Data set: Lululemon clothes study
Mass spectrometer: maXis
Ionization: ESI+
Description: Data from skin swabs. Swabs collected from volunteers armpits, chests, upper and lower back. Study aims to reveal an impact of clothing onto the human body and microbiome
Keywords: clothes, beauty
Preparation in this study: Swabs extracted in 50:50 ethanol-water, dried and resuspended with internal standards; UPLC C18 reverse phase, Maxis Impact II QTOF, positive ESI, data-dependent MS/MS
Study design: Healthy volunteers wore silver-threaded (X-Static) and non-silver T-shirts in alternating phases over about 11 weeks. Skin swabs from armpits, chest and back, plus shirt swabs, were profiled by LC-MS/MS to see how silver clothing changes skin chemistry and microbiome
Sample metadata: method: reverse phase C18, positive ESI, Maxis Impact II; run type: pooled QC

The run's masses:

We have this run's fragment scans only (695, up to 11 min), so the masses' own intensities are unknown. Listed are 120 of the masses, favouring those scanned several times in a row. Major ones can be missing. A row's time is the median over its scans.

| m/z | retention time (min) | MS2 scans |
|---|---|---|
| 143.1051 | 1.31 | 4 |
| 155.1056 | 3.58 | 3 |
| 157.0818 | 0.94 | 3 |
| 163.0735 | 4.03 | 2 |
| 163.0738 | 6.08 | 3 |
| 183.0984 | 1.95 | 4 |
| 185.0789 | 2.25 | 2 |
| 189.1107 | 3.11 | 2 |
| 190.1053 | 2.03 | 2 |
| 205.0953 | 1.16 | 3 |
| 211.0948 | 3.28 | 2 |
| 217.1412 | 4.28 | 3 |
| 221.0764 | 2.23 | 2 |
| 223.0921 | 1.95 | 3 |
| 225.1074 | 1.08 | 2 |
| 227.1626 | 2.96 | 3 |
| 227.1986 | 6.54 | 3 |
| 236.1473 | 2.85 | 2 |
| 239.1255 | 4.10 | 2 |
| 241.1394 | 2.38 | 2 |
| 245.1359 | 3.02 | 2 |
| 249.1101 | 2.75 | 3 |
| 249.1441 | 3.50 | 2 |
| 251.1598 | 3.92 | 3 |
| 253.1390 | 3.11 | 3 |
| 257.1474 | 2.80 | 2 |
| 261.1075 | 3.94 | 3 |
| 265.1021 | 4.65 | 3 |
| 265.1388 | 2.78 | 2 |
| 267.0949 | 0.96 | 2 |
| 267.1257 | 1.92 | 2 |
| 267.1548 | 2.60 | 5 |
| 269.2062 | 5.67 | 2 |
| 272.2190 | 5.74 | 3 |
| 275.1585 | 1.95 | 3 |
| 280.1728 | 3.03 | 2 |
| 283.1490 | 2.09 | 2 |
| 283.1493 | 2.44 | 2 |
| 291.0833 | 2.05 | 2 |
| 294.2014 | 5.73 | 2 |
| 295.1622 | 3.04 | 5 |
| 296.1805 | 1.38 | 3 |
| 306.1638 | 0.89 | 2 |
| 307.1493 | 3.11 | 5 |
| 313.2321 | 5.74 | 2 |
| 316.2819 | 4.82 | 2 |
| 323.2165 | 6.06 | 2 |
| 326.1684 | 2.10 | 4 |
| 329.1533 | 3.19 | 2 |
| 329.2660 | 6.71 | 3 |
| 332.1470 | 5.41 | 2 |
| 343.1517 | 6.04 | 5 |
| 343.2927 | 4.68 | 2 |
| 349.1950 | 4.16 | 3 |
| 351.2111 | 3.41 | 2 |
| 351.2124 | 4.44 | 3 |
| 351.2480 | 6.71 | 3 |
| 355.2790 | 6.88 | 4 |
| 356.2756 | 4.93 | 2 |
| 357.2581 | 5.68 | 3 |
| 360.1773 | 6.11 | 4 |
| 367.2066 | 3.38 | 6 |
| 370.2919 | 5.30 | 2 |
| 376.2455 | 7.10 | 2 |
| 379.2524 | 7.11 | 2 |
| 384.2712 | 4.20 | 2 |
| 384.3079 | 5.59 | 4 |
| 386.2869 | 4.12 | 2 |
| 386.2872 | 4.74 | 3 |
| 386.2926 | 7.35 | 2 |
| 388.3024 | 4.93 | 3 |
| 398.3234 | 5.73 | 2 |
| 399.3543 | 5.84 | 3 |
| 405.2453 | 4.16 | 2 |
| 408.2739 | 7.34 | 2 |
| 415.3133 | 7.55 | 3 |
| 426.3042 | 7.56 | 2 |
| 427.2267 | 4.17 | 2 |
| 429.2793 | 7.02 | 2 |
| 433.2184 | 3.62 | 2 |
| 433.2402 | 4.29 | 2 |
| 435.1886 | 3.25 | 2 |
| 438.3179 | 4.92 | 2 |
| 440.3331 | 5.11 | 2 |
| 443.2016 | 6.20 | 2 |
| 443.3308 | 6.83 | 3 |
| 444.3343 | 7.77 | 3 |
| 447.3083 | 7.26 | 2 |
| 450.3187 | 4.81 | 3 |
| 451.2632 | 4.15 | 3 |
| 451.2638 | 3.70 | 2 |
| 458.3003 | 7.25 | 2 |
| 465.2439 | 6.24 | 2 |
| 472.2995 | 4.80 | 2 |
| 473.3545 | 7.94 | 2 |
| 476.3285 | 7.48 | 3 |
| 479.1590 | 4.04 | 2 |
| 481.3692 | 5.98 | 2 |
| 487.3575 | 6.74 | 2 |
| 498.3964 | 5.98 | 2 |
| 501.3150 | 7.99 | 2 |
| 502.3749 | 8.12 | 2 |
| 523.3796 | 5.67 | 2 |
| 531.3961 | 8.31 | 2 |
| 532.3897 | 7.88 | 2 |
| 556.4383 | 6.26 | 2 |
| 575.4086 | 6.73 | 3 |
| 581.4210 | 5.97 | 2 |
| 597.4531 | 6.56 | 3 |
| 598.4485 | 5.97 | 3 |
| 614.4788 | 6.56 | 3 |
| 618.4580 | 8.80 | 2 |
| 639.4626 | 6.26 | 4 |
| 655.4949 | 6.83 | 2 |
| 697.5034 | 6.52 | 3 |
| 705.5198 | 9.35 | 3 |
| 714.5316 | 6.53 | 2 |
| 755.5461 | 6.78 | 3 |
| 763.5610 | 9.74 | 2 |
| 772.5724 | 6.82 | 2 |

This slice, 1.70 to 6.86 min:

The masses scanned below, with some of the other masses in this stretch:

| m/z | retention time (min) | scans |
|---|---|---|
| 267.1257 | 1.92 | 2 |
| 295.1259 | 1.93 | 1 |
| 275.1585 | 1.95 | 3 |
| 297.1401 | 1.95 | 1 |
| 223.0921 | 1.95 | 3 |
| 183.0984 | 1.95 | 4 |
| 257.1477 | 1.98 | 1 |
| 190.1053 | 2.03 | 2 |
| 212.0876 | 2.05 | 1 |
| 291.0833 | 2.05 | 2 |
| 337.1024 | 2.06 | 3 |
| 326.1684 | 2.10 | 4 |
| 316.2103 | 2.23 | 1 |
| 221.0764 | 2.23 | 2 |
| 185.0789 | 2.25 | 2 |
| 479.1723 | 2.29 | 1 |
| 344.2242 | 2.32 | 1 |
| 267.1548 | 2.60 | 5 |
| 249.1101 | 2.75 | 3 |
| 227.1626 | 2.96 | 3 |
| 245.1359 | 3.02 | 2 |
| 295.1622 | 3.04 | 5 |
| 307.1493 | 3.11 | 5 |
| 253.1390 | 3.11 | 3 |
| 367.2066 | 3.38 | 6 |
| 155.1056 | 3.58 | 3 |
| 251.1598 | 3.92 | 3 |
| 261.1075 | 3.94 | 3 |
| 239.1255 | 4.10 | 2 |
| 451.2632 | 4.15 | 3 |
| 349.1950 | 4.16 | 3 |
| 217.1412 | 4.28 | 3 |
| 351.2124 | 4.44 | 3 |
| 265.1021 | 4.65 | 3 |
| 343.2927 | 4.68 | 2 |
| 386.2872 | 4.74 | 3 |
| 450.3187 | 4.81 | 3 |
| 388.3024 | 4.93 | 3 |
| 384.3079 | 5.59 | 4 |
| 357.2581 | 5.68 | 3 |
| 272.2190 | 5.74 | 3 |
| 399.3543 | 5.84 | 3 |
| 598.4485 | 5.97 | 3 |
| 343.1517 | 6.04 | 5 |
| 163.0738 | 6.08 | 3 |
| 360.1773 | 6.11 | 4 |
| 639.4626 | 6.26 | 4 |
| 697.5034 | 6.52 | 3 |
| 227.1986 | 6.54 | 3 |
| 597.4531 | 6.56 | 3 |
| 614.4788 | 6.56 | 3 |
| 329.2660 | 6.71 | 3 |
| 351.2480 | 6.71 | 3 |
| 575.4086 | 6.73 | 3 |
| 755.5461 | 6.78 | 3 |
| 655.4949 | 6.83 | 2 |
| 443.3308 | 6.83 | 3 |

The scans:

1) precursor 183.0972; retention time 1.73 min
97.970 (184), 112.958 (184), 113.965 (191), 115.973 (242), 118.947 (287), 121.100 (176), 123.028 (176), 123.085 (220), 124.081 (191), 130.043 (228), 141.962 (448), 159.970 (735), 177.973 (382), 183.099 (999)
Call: Ion formula probably C6H11N6O+. A better scan would help confirm this. Much of the strong signal is not assigned to this ion.

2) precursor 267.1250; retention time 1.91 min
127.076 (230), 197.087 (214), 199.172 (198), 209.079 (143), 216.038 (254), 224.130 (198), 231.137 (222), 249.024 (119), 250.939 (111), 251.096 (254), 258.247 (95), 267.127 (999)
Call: Ion formula probably C15H15N4O+.

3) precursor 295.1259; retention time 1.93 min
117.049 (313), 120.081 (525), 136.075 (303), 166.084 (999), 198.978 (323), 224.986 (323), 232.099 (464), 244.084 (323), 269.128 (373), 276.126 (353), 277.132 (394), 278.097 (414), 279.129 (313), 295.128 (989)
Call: Tentatively Glutamylphenylalanine, NC(CCC(=O)NC(Cc1ccccc1)C(=O)O)C(=O)O (C14H18N2O5, [M+H]+).
Peaks: 295.128 C14H19N2O5+ (precursor); 232.099 C13H14NO3+; 136.075 C8H10NO+; 120.081 C8H10N+
Chance of each structure for C14H18N2O5 [M+H]+: Glutamylphenylalanine, NC(CCC(=O)NC(Cc1ccccc1)C(=O)O)C(=O)O (0.58); not listed (0.42)

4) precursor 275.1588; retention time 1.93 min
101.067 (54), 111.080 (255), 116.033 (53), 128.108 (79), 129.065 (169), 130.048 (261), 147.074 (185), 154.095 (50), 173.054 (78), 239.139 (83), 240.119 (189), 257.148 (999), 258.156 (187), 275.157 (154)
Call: The ion is C12H23N2O5+. Class: Carboxylic acids and derivatives.
Peaks: 275.157 C12H23N2O5+ (precursor); 257.148 C12H21N2O4+; 239.139 C12H19N2O3+; 173.054 C6H9N2O4+; 130.048 C5H8NO3+; 129.065 C5H9N2O2+; 128.108 C7H14NO+; 116.033 C4H6NO3+; 111.080 C7H11O+

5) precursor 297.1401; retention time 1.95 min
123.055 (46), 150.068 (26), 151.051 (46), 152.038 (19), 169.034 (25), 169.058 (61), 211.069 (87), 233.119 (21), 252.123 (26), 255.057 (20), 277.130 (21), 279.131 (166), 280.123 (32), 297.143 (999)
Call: Ion formula probably C12H22N2NaO5+. A better scan would help confirm this.
Peaks: 297.143 C12H22N2NaO5+ (precursor); 279.131 C12H20N2NaO4+; 252.123 C11H19NNaO4+; 169.058 C5H10N2NaO3+

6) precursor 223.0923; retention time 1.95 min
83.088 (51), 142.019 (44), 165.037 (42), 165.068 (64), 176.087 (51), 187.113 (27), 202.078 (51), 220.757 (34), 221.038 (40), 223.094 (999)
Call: Ion formula probably C10H16NaO4+. A better scan would help confirm this.

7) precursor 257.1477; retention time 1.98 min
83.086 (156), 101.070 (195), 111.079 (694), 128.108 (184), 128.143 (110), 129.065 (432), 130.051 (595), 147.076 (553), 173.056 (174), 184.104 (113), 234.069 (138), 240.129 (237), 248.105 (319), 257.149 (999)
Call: Ion C12H21N2O4+, likely [M+H]+ of C12H20N2O4; structure open. Class: Carboxylic acids and derivatives.
Peaks: 257.149 C12H21N2O4+ (precursor); 173.056 C6H9N2O4+; 147.076 C5H11N2O3+; 130.051 C5H8NO3+; 129.065 C5H9N2O2+; 128.143 C8H18N+; 128.108 C7H14NO+; 111.079 C7H11O+; 101.070 C4H9N2O+; 83.086 C6H11+
Chance of each structure for C12H20N2O4 [M+H]+: N(2)-[(2E)-3-methylhex-2-enoyl]-glutamine, CCCC(C)=CC(=O)NC(CCC(N)=O)C(=O)O (0.07); 5-amino-2-(3-methylidenehexanoylamino)-5-oxopentanoic acid, C=C(CCC)CC(=O)NC(CCC(N)=O)C(=O)O (0.06); 5-amino-2-(hept-2-enoylamino)-5-oxopentanoic acid, CCCCC=CC(=O)NC(CCC(N)=O)C(=O)O (in silico) (0.03); not listed (0.84)

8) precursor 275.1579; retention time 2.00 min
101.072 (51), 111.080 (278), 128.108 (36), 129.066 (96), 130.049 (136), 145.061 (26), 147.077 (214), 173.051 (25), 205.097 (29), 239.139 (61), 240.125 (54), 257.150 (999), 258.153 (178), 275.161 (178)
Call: Tentatively N(2)-(3-hydroxy-3-methylhexanoyl)-glutamine, CCCC(C)(O)CC(=O)NC(CCC(N)=O)C(=O)O (C12H22N2O5, [M+H]+). Class: Carboxylic acids and derivatives.
Peaks: 275.161 C12H23N2O5+ (precursor); 257.150 C12H21N2O4+; 240.125 C12H18NO4+; 239.139 C12H19N2O3+; 147.077 C5H11N2O3+; 130.049 C5H8NO3+; 129.066 C5H9N2O2+; 111.080 C7H11O+; 101.072 C4H9N2O+
Chance of each structure for C12H22N2O5 [M+H]+: N(2)-(3-hydroxy-3-methylhexanoyl)-glutamine, CCCC(C)(O)CC(=O)NC(CCC(N)=O)C(=O)O (0.59); not listed (0.41)

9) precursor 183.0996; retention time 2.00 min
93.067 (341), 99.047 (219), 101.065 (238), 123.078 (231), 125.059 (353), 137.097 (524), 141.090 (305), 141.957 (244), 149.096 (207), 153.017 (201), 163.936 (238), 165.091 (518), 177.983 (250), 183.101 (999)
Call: Ion formula probably C10H15O3+. Much of the strong signal is not assigned to this ion.

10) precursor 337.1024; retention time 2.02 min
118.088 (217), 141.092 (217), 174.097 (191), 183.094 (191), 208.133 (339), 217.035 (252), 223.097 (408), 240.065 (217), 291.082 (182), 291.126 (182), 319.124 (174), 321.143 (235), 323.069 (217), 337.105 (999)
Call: Ion formula probably C18H18NaO5+. This ion alone may not settle the call. Much of the strong signal is not assigned to this ion.

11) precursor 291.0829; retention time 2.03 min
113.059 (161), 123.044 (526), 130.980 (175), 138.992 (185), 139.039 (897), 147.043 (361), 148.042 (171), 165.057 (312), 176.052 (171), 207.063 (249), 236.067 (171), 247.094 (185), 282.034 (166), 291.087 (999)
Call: The ion is C15H15O6+. A better scan would help confirm this.

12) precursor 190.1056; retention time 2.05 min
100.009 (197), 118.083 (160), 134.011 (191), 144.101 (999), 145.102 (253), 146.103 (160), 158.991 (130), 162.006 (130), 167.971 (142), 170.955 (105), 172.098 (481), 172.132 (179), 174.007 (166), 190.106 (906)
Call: The ion is C8H16NO4+. A better scan would help confirm this.

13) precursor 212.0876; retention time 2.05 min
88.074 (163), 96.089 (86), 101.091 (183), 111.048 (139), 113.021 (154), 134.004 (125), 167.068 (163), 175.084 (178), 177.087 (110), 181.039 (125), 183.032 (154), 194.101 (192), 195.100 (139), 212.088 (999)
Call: The ion is C8H15NNaO4+. This ion alone may not settle the call.

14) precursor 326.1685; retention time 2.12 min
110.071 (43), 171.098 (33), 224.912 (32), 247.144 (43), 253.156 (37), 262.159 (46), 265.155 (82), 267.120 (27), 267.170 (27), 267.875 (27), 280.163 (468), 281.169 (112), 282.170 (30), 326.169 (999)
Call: Ion C15H24N3O5+, likely [M+H]+ of C15H23N3O5; structure open. Class: Carboxylic acids and derivatives. A better scan would help confirm this.
Peaks: 326.169 C15H24N3O5+ (precursor); 280.163 C14H22N3O3+; 267.170 C14H23N2O3+; 267.120 C14H19O5+; 265.155 C14H21N2O3+; 253.156 C13H21N2O3+; 247.144 C14H19N2O2+; 110.071 C5H8N3+
Chance of each structure for C15H23N3O5 [M+H]+: O=C(O)CCCCCCCC(=O)NC(Cc1cnc[nH]1)C(=O)O (in silico) (0.14); not listed (0.86)

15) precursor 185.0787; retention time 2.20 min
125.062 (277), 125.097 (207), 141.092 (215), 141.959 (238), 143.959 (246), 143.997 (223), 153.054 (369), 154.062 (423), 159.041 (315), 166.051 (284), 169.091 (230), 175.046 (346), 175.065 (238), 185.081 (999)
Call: The ion is C9H13O4+. A better scan would help confirm this. Much of the strong signal is not assigned to this ion.

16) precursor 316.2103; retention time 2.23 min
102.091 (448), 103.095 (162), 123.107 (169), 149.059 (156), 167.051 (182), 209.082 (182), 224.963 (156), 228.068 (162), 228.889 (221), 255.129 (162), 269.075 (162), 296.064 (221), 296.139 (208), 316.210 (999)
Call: Ion formula probably C16H30NO5+. A better scan would help confirm this. Much of the strong signal is not assigned to this ion.

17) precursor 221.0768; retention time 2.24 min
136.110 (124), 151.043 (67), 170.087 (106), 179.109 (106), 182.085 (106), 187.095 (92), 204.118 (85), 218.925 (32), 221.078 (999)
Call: Ion formula probably C10H14NaO4+. This ion alone may not settle the call.

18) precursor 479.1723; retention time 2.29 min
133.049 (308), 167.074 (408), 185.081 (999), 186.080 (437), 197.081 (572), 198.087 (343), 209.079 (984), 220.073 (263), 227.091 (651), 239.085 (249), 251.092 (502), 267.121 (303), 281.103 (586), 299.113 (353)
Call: Likely Kelampayoside A, COc1cc(OC2OC(COC3OCC(O)(CO)C3O)C(O)C(O)C2O)cc(OC)c1OC or a close isomer (C20H30O13, [M+H]+). Class: Organooxygen compounds.
Peaks: 299.113 C14H19O7+; 281.103 C14H17O6+; 267.121 C14H19O5+; 251.092 C13H15O5+; 239.085 C19H11+; 227.091 C11H15O5+; 209.079 C11H13O4+; 197.081 C10H13O4+; 185.081 C9H13O4+; 133.049 C5H9O4+
Chance of each structure for C20H30O13 [M+H]+: Kelampayoside A, COc1cc(OC2OC(COC3OCC(O)(CO)C3O)C(O)C(O)C2O)cc(OC)c1OC (0.22); COc1cc(OC2OC(COC3OCC(O)C(O)C3O)C(O)C(O)C2O)cc(OC)c1OC (0.03); not listed (0.75)

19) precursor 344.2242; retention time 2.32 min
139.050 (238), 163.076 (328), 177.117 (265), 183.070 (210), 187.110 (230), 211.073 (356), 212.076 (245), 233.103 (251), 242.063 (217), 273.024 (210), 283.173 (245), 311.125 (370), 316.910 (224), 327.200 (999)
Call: Ion formula probably C14H34NO8+. A better scan would help confirm this. Much of the strong signal is not assigned to this ion.

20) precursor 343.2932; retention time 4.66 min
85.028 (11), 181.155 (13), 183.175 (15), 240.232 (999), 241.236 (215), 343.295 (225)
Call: The ion is C19H39N2O3+. Class: Carboxylic acids and derivatives.
Peaks: 343.295 C19H39N2O3+ (precursor); 240.232 C15H30NO+

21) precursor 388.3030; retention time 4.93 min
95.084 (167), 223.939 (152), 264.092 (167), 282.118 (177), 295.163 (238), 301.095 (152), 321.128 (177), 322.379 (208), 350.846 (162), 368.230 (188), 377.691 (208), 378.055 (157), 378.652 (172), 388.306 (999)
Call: Level 3: CAR 14:0;O | C21H41NO5 | [M+H]+.

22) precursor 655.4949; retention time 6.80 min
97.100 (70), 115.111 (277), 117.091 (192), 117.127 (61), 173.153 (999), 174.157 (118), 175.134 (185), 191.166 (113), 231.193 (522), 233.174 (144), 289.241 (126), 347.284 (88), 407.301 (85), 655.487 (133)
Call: Ion C34H71O11+, likely [M+H]+ of C34H70O11; structure open. Class: Organooxygen compounds.
Peaks: 407.301 C21H43O7+; 289.241 C16H33O4+; 233.174 C12H25O4+; 231.193 C13H27O3+; 191.166 C10H23O3+; 175.134 C9H19O3+; 173.153 C10H21O2+; 117.127 C7H17O+; 117.091 C6H13O2+; 115.111 C7H15O+; 97.100 C7H13+
Chance of each structure for C34H70O11 [M+H]+: CCCCOC(C)COC(C)COC(C)COC(C)COC(C)COC(C)COC(C)COC(C)COC(C)COC(C)CO (0.23); CCCCOCC(C)OCC(C)OCC(C)OCC(C)OCC(C)OCC(C)OCC(C)OCC(C)OCC(C)OCC(C)O (in silico) (0.08); not listed (0.69)

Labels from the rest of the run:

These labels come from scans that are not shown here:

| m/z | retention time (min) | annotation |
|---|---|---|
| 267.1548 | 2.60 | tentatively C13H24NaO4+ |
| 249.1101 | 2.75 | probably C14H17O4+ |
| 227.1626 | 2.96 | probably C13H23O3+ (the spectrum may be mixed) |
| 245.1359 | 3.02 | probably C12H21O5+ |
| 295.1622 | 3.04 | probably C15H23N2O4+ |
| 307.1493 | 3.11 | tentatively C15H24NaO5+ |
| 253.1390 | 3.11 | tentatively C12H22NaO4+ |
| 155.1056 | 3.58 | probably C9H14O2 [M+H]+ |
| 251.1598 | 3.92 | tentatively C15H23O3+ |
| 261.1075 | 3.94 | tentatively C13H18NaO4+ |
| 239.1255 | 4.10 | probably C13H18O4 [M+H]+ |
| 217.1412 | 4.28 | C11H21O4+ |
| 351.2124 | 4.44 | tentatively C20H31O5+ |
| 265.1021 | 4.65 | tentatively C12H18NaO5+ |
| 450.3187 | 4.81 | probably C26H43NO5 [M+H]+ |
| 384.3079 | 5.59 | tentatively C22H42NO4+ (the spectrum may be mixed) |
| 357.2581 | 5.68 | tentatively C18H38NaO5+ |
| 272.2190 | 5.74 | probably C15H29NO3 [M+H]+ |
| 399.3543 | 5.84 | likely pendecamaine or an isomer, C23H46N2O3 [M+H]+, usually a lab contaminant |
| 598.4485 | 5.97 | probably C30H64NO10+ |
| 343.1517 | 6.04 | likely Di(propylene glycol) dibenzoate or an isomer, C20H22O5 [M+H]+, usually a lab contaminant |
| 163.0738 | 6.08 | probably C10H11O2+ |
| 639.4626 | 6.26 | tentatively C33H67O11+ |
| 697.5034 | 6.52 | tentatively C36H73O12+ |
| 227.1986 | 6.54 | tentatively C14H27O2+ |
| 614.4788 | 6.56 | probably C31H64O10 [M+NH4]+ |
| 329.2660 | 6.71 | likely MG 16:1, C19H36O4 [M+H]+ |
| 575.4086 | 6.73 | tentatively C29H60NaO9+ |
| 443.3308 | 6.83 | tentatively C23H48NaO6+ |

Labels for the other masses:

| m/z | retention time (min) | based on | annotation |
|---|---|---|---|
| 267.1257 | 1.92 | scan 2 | tentatively C15H15N4O+ |
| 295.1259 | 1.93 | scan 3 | tentatively Glutamylphenylalanine, C14H18N2O5 [M+H]+ |
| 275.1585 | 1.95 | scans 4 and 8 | tentatively N(2)-(3-hydroxy-3-methylhexanoyl)-glutamine, C12H22N2O5 [M+H]+ |
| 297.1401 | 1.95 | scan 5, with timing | probably [M+Na]+ of the molecule that gives 275.1585 (tentatively N(2)-(3-hydroxy-3-methylhexanoyl)-glutamine) |
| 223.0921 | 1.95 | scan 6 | tentatively C10H16NaO4+ |
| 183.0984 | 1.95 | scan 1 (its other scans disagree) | tentatively C6H11N6O+ (the spectrum may be mixed) |
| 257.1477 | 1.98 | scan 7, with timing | probably [M+H-H2O]+ of the molecule that gives 275.1585 (tentatively N(2)-(3-hydroxy-3-methylhexanoyl)-glutamine) |
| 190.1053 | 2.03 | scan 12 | probably C8H16NO4+ |
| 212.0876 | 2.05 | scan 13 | probably C8H15NNaO4+ |
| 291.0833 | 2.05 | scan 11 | probably C15H15O6+ |
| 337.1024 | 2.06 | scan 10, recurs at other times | tentatively C18H18NaO5+ (the spectrum may be mixed) (perhaps background, or a peak's tail) |
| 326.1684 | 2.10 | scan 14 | probably C15H23N3O5 [M+H]+ |
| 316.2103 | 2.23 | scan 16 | tentatively C16H30NO5+ (the spectrum may be mixed) |
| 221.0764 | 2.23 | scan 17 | tentatively C10H14NaO4+ |
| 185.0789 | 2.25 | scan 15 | probably C9H13O4+ (the spectrum may be mixed) |
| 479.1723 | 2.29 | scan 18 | likely Kelampayoside A or an isomer, C20H30O13 [M+H]+ |
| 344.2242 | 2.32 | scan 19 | tentatively C14H34NO8+ (the spectrum may be mixed) |
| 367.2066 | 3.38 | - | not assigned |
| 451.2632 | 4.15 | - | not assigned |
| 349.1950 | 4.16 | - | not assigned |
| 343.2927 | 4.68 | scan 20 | C19H39N2O3+ |
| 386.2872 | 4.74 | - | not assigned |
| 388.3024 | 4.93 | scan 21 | CAR 14:0;O, C21H41NO5 [M+H]+ |
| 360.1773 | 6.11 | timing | probably [M+NH4]+ of the molecule that gives 343.1517 (likely Di(propylene glycol) dibenzoate or an isomer), usually a lab contaminant |
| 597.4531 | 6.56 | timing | probably [M+H]+ of the molecule that gives 614.4788 (C31H64O10) |
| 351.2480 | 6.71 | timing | probably [M+Na]+ of the molecule that gives 329.2660 (likely MG 16:1) |
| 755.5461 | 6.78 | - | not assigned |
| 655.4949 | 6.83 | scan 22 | probably C34H70O11 [M+H]+ |

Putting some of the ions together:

- At 1.95 min, 3 masses probably come from one molecule, tentatively N(2)-(3-hydroxy-3-methylhexanoyl)-glutamine (C12H22N2O5): 275.1585 [M+H]+, 297.1401 [M+Na]+ and 257.1477 [M+H-H2O]+.
- At 6.04 min, 2 masses probably come from one molecule, likely Di(propylene glycol) dibenzoate or an isomer (C20H22O5), usually a lab contaminant: 343.1517 [M+H]+ and 360.1773 [M+NH4]+.
- At 6.56 min, 2 masses probably come from one molecule, C31H64O10: 614.4788 [M+NH4]+ and 597.4531 [M+H]+.
- At 6.71 min, 2 masses probably come from one molecule, likely MG 16:1 (C19H36O4): 329.2660 [M+H]+ and 351.2480 [M+Na]+.